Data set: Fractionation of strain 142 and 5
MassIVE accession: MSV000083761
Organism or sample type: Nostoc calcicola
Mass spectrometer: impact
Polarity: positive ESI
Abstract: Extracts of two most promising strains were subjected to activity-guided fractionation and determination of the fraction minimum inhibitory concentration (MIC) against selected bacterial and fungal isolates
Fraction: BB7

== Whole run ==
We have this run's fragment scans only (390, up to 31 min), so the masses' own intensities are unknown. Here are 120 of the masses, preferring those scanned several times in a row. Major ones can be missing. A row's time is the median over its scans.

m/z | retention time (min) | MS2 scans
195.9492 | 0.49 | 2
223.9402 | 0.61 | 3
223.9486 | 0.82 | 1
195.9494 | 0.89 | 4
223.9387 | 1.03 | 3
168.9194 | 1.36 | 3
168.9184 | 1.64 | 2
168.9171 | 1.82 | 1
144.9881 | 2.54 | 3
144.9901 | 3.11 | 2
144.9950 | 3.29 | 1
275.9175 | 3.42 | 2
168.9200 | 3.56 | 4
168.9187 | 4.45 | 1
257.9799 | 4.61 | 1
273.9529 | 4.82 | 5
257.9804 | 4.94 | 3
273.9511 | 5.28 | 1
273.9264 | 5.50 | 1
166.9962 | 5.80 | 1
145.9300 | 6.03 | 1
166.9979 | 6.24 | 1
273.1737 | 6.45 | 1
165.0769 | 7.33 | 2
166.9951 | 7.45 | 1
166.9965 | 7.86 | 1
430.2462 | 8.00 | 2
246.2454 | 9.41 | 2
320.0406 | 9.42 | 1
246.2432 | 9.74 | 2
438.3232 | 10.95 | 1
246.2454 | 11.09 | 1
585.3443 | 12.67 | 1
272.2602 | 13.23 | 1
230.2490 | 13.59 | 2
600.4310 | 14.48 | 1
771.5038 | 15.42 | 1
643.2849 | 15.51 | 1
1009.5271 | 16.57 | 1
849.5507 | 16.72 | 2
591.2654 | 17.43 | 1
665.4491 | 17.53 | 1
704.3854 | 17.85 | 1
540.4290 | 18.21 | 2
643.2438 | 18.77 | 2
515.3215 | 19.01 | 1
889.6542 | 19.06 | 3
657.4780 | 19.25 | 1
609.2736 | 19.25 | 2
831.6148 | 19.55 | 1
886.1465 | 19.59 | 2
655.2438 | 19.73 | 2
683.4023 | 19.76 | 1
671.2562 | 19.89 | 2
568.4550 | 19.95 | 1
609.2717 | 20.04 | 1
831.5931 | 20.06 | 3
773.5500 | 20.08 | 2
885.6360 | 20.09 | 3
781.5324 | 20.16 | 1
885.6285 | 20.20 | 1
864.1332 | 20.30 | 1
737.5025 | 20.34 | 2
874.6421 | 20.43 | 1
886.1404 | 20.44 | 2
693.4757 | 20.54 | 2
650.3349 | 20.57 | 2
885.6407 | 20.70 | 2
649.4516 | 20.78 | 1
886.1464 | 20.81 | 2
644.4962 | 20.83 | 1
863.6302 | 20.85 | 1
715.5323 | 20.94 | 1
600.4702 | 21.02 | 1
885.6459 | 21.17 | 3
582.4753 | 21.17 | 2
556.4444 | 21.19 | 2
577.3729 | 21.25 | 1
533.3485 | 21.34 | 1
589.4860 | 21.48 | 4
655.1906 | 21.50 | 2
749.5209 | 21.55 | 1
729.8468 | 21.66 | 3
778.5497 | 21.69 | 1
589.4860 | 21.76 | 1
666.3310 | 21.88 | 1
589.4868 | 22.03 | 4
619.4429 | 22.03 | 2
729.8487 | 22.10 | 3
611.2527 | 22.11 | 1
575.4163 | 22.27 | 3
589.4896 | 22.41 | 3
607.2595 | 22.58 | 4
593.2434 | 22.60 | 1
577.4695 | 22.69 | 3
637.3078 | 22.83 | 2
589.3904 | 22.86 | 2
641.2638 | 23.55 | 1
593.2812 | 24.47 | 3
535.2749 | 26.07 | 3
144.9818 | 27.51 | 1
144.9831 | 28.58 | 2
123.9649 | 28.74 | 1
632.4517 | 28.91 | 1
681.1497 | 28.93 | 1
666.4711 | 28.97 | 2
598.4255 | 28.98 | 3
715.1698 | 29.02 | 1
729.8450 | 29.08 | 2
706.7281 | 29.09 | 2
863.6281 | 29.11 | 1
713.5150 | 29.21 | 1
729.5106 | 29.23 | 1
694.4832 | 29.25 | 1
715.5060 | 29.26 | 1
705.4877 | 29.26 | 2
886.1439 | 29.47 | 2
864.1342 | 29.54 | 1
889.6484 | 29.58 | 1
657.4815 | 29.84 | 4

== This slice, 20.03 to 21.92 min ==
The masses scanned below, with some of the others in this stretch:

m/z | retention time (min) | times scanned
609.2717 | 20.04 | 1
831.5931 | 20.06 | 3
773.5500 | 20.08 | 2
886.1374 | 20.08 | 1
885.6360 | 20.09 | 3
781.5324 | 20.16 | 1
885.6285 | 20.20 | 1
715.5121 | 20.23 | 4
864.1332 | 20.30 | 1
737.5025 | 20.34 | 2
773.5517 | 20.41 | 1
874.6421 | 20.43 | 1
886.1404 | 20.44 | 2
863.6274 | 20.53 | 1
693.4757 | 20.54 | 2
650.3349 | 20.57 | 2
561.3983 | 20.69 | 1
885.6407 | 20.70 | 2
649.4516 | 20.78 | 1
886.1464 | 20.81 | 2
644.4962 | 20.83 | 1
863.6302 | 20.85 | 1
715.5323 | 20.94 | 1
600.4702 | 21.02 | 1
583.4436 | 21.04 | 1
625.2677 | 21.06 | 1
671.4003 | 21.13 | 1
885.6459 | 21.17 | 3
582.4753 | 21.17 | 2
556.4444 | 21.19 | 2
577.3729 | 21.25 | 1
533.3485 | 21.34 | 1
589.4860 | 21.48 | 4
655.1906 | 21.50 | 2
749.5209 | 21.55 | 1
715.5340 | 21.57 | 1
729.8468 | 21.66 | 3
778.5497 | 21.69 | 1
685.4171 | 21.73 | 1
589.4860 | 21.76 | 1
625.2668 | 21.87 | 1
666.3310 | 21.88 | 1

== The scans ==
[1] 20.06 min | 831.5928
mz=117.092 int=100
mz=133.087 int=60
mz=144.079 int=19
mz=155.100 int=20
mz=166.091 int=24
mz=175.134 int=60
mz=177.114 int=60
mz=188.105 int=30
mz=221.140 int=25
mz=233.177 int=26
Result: Unknown.

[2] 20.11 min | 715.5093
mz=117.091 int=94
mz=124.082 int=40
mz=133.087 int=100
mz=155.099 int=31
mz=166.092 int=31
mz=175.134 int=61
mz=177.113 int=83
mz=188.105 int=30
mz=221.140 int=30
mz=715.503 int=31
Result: No confident match or formula.

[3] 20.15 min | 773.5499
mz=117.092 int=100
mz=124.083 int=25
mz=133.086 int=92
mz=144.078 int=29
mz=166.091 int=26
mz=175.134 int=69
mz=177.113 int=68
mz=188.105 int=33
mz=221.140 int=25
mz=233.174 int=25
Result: No annotation.

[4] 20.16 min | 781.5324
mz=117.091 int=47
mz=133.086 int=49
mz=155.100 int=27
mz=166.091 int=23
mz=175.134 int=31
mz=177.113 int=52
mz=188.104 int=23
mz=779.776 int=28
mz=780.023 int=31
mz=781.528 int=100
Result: Unknown.

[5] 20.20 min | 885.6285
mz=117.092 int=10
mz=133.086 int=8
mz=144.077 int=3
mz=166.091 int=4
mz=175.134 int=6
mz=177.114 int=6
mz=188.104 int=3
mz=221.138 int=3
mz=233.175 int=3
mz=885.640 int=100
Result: Not annotated.

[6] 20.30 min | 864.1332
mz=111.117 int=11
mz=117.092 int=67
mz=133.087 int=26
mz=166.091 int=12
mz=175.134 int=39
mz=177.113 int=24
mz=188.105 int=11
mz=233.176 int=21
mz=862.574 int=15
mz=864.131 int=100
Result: Fragments with one fitting formula: 111.117 C8H15+.

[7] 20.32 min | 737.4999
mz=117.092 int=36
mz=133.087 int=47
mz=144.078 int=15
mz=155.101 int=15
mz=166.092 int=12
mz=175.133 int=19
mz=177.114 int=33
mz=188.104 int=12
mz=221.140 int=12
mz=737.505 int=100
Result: Tentative composition C36H74NaO13+. Another ion of the same compound would help confirm this. Confidence 0.69.
Peak formulas, by exact mass:
  117.092 = C6H13O2+
  737.505 = C36H74NaO13+ (precursor)

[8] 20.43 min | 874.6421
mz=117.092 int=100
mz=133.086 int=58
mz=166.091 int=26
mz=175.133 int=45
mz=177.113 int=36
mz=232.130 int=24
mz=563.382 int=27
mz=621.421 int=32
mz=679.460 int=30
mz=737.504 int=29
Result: Unknown.

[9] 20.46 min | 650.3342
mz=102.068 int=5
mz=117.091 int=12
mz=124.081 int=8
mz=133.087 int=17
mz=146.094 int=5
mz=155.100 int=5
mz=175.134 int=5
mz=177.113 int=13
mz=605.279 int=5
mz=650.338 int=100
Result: Neutral losses: C2H7N to 605.279.

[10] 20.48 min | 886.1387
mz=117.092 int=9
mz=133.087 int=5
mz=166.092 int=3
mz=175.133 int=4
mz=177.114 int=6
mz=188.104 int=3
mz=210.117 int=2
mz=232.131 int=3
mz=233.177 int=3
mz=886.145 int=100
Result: Unknown.

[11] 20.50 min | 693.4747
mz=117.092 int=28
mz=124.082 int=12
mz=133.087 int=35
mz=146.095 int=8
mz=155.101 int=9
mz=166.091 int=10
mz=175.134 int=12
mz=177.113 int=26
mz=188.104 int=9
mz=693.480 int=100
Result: No annotation.

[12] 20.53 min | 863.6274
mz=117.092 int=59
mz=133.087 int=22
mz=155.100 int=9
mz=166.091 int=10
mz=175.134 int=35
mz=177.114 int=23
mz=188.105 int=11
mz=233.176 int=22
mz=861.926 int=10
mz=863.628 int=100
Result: Unknown.

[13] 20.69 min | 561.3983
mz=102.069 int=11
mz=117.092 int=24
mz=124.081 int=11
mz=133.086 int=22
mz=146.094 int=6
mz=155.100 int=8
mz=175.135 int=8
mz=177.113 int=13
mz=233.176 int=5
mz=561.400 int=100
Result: [M+Na]+ of C28H58O9; a weak lead is Octaethylene glycol monododecyl ether, CCCCCCCCCCCCOCCOCCOCCOCCOCCOCCOCCOCCO or something close to it. Confidence 0.52. Class: Organooxygen compounds.
Peak formulas, by exact mass:
  117.092 = C6H13O2+
  561.400 = C28H58NaO9+ (precursor)

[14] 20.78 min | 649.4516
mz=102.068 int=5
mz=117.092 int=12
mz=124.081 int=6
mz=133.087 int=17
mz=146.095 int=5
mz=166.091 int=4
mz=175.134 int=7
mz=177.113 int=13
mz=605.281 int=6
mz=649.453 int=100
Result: Tentative composition C32H66NaO11+. Confidence 0.65.
Peak formulas, by exact mass:
  117.092 = C6H13O2+
  649.453 = C32H66NaO11+ (precursor)

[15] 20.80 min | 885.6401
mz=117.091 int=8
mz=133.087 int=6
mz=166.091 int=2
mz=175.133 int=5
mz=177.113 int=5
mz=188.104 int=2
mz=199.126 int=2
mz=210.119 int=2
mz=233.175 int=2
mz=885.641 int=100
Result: Unknown.

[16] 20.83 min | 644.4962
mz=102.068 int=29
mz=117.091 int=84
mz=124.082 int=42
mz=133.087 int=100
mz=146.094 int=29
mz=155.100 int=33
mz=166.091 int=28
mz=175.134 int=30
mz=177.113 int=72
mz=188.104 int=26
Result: Likely CCCCCCCCCCCCOCCOCCOCCOCCOCCOCCOCCOCCOCCOCCO or a close isomer (C32H66O11, [M+NH4]+). Confidence 0.71.
Peak formulas, by exact mass:
  117.091 = C6H13O2+

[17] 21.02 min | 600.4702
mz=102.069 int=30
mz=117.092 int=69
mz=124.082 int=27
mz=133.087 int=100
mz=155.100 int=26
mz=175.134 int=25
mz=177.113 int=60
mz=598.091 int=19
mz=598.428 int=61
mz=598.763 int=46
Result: [M+NH4]+ of C30H62O10; a weak lead is Polidocanol, CCCCCCCCCCCCOCCOCCOCCOCCOCCOCCOCCOCCOCCO or something close to it. Confidence 0.61. Class: Organooxygen compounds.
Peak formulas, by exact mass:
  117.092 = C6H13O2+

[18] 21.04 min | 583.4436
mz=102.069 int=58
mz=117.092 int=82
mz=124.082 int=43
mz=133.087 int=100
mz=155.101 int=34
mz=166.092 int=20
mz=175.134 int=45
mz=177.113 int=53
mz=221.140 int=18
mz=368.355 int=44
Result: Comes out with scan 17, and together they fit one molecule, C30H62O10, as [M+NH4]+ there and [M+H]+ here. [M+H]+ of C30H62O10; a weak lead is Polidocanol, CCCCCCCCCCCCOCCOCCOCCOCCOCCOCCOCCOCCOCCO or something close to it. Confidence 0.57.
Peak formulas, by exact mass:
  117.092 = C6H13O2+

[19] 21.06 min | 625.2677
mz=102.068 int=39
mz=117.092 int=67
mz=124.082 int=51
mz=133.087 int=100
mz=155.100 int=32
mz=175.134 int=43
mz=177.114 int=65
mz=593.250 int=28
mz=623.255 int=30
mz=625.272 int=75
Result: Not annotated.

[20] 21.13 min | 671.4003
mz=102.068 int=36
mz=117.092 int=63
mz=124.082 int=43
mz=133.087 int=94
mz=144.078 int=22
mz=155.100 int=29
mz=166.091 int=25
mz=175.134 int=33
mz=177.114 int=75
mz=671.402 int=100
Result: No annotation.

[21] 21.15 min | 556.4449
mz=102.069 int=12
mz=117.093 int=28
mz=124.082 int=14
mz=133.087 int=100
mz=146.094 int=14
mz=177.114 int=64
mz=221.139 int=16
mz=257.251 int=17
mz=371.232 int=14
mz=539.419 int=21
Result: [M+NH4]+ of C28H58O9; a weak lead is Octaethylene glycol monododecyl ether, CCCCCCCCCCCCOCCOCCOCCOCCOCCOCCOCCOCCO or something close to it. Confidence 0.58. Class: Organooxygen compounds.
Peak formulas, by exact mass:
  117.093 = C6H13O2+
  257.251 = C16H33O2+
  371.232 = C16H35O9+ (C12H27N lost)
  539.419 = C28H59O9+ (NH3 lost)

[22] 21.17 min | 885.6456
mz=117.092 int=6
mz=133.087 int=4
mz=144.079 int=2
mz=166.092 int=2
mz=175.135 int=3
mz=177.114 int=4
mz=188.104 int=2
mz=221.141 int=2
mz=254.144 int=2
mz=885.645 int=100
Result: Not annotated.

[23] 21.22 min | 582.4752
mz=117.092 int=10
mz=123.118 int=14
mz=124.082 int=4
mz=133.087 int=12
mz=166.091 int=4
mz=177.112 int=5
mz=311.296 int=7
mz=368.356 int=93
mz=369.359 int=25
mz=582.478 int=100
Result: Ranked ion formulas (unconfirmed): C34H64NO6+ 0.50. Under C34H64NO6+: assigned ions: 368.356 C23H46NO2+, 311.296 C20H39O2+, 123.118 C9H15+, 117.092 C6H13O2+.

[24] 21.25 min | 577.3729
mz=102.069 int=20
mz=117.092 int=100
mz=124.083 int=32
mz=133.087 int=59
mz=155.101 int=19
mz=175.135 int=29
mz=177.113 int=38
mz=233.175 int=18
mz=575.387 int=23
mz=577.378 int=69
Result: Elutes with scan 21, and the two masses fit one molecule, C28H58O9, as [M+NH4]+ there and [M+K]+ here. Without that clue: Not annotated.

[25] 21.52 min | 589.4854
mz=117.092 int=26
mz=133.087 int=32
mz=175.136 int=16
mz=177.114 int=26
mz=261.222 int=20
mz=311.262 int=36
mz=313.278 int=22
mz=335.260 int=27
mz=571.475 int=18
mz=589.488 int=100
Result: Ion C37H65O5+, likely [M+H]+ of C37H64O5; structure open. Confidence 0.98. Class: Glycerolipids.
Peak formulas, by exact mass:
  117.092 = C6H13O2+
  261.222 = C18H29O+
  311.262 = C19H35O3+
  313.278 = C19H37O3+
  335.260 = C21H35O3+
  571.475 = C37H63O4+ (H2O lost)
  589.488 = C37H65O5+ (precursor)

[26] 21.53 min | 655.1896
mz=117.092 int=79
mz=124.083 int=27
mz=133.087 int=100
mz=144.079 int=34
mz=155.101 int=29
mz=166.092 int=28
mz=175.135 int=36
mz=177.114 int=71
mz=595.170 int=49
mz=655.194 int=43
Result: Neutral losses: C2H4O2 to 595.170.

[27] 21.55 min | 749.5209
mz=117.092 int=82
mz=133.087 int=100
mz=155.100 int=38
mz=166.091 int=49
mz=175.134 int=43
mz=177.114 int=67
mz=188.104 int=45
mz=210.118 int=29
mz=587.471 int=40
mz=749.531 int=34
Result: Neutral losses: C6H10O5 to 587.471.

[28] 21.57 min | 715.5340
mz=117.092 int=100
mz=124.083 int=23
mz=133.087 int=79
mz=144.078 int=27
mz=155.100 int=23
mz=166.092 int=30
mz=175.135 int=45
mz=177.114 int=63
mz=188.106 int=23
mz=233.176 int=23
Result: Unassigned.

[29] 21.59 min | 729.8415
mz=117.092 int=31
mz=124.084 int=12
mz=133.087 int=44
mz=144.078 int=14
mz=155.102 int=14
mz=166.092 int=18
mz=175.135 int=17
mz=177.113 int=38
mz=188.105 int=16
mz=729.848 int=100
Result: No annotation.

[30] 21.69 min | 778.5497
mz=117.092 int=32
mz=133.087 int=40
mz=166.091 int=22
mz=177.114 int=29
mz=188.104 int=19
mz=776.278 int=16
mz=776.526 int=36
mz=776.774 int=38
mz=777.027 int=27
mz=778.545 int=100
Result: No confident match or formula.

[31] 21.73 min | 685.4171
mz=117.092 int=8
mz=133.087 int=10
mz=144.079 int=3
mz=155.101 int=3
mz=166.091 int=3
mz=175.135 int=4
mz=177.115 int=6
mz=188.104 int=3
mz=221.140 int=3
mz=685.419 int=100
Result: Unassigned.

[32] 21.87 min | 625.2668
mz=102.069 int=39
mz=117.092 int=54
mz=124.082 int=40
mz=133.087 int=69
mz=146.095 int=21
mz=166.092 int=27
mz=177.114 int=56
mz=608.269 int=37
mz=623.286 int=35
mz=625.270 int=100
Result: Unknown.

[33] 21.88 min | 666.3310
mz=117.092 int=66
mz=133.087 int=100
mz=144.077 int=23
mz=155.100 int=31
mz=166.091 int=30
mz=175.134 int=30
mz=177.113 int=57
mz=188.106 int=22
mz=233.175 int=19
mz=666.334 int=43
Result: Unassigned.

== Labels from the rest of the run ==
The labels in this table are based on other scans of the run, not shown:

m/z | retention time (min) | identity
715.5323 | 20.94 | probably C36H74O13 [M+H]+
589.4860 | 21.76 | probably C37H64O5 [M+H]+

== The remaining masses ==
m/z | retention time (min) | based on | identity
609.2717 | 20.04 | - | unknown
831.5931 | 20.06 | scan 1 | unknown
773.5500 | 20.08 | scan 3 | unknown
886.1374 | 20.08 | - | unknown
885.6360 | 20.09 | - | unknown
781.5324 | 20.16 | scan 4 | unknown
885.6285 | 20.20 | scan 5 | unknown
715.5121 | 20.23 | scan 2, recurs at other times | unknown (perhaps background, or a peak's tail)
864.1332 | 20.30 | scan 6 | unknown
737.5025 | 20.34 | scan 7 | tentatively C36H74NaO13+
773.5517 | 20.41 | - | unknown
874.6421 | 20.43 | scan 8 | unknown
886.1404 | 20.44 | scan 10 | unknown
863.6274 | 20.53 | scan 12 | unknown
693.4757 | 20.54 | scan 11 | unknown
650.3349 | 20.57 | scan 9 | unknown
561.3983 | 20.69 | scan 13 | tentatively Octaethylene glycol monododecyl ether or an isomer, C28H58O9 [M+Na]+, usually a lab contaminant
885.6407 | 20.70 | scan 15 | unknown
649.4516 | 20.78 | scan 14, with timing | probably [M+Na]+ of the molecule that gives 644.4962 (likely CCCCCCCCCCCCOCCOCCOCCOCCOCCOCCOCCOCCOCCOCCO or an isomer), usually a lab contaminant
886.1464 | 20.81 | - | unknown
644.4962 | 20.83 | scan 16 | likely CCCCCCCCCCCCOCCOCCOCCOCCOCCOCCOCCOCCOCCOCCO or an isomer, C32H66O11 [M+NH4]+, usually a lab contaminant
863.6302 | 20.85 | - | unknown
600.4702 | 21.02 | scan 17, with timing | probably [M+NH4]+ of the molecule that gives 583.4436 (tentatively Polidocanol or an isomer), usually a lab contaminant
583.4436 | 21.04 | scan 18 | tentatively Polidocanol or an isomer, C30H62O10 [M+H]+, usually a lab contaminant
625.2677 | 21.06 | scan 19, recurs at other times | unknown (perhaps background, or a peak's tail)
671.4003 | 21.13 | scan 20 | unknown
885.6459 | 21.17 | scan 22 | unknown
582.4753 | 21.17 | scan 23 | unknown
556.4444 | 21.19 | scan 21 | tentatively Octaethylene glycol monododecyl ether or an isomer, C28H58O9 [M+NH4]+, usually a lab contaminant
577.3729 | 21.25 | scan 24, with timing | probably [M+K]+ of the molecule that gives 556.4444 (tentatively Octaethylene glycol monododecyl ether or an isomer), usually a lab contaminant
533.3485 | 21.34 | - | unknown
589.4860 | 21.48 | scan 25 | probably C37H64O5 [M+H]+
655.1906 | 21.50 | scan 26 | unknown
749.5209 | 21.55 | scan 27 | unknown
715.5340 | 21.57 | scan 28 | unknown
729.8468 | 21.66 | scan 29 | unknown
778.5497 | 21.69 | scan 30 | unknown
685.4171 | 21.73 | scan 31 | unknown
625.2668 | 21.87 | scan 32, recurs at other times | unknown (perhaps background, or a peak's tail)
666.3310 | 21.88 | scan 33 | unknown

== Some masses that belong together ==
- At 20.83 min, 2 masses probably come from one molecule, likely CCCCCCCCCCCCOCCOCCOCCOCCOCCOCCOCCOCCOCCOCCO or an isomer (C32H66O11), usually a lab contaminant: 644.4962 [M+NH4]+ and 649.4516 [M+Na]+.
- At 21.04 min, 2 masses probably come from one molecule, tentatively Polidocanol or an isomer (C30H62O10), usually a lab contaminant: 583.4436 [M+H]+ and 600.4702 [M+NH4]+.
- At 21.19 min, 2 masses probably come from one molecule, tentatively Octaethylene glycol monododecyl ether or an isomer (C28H58O9), usually a lab contaminant: 556.4444 [M+NH4]+ and 577.3729 [M+K]+.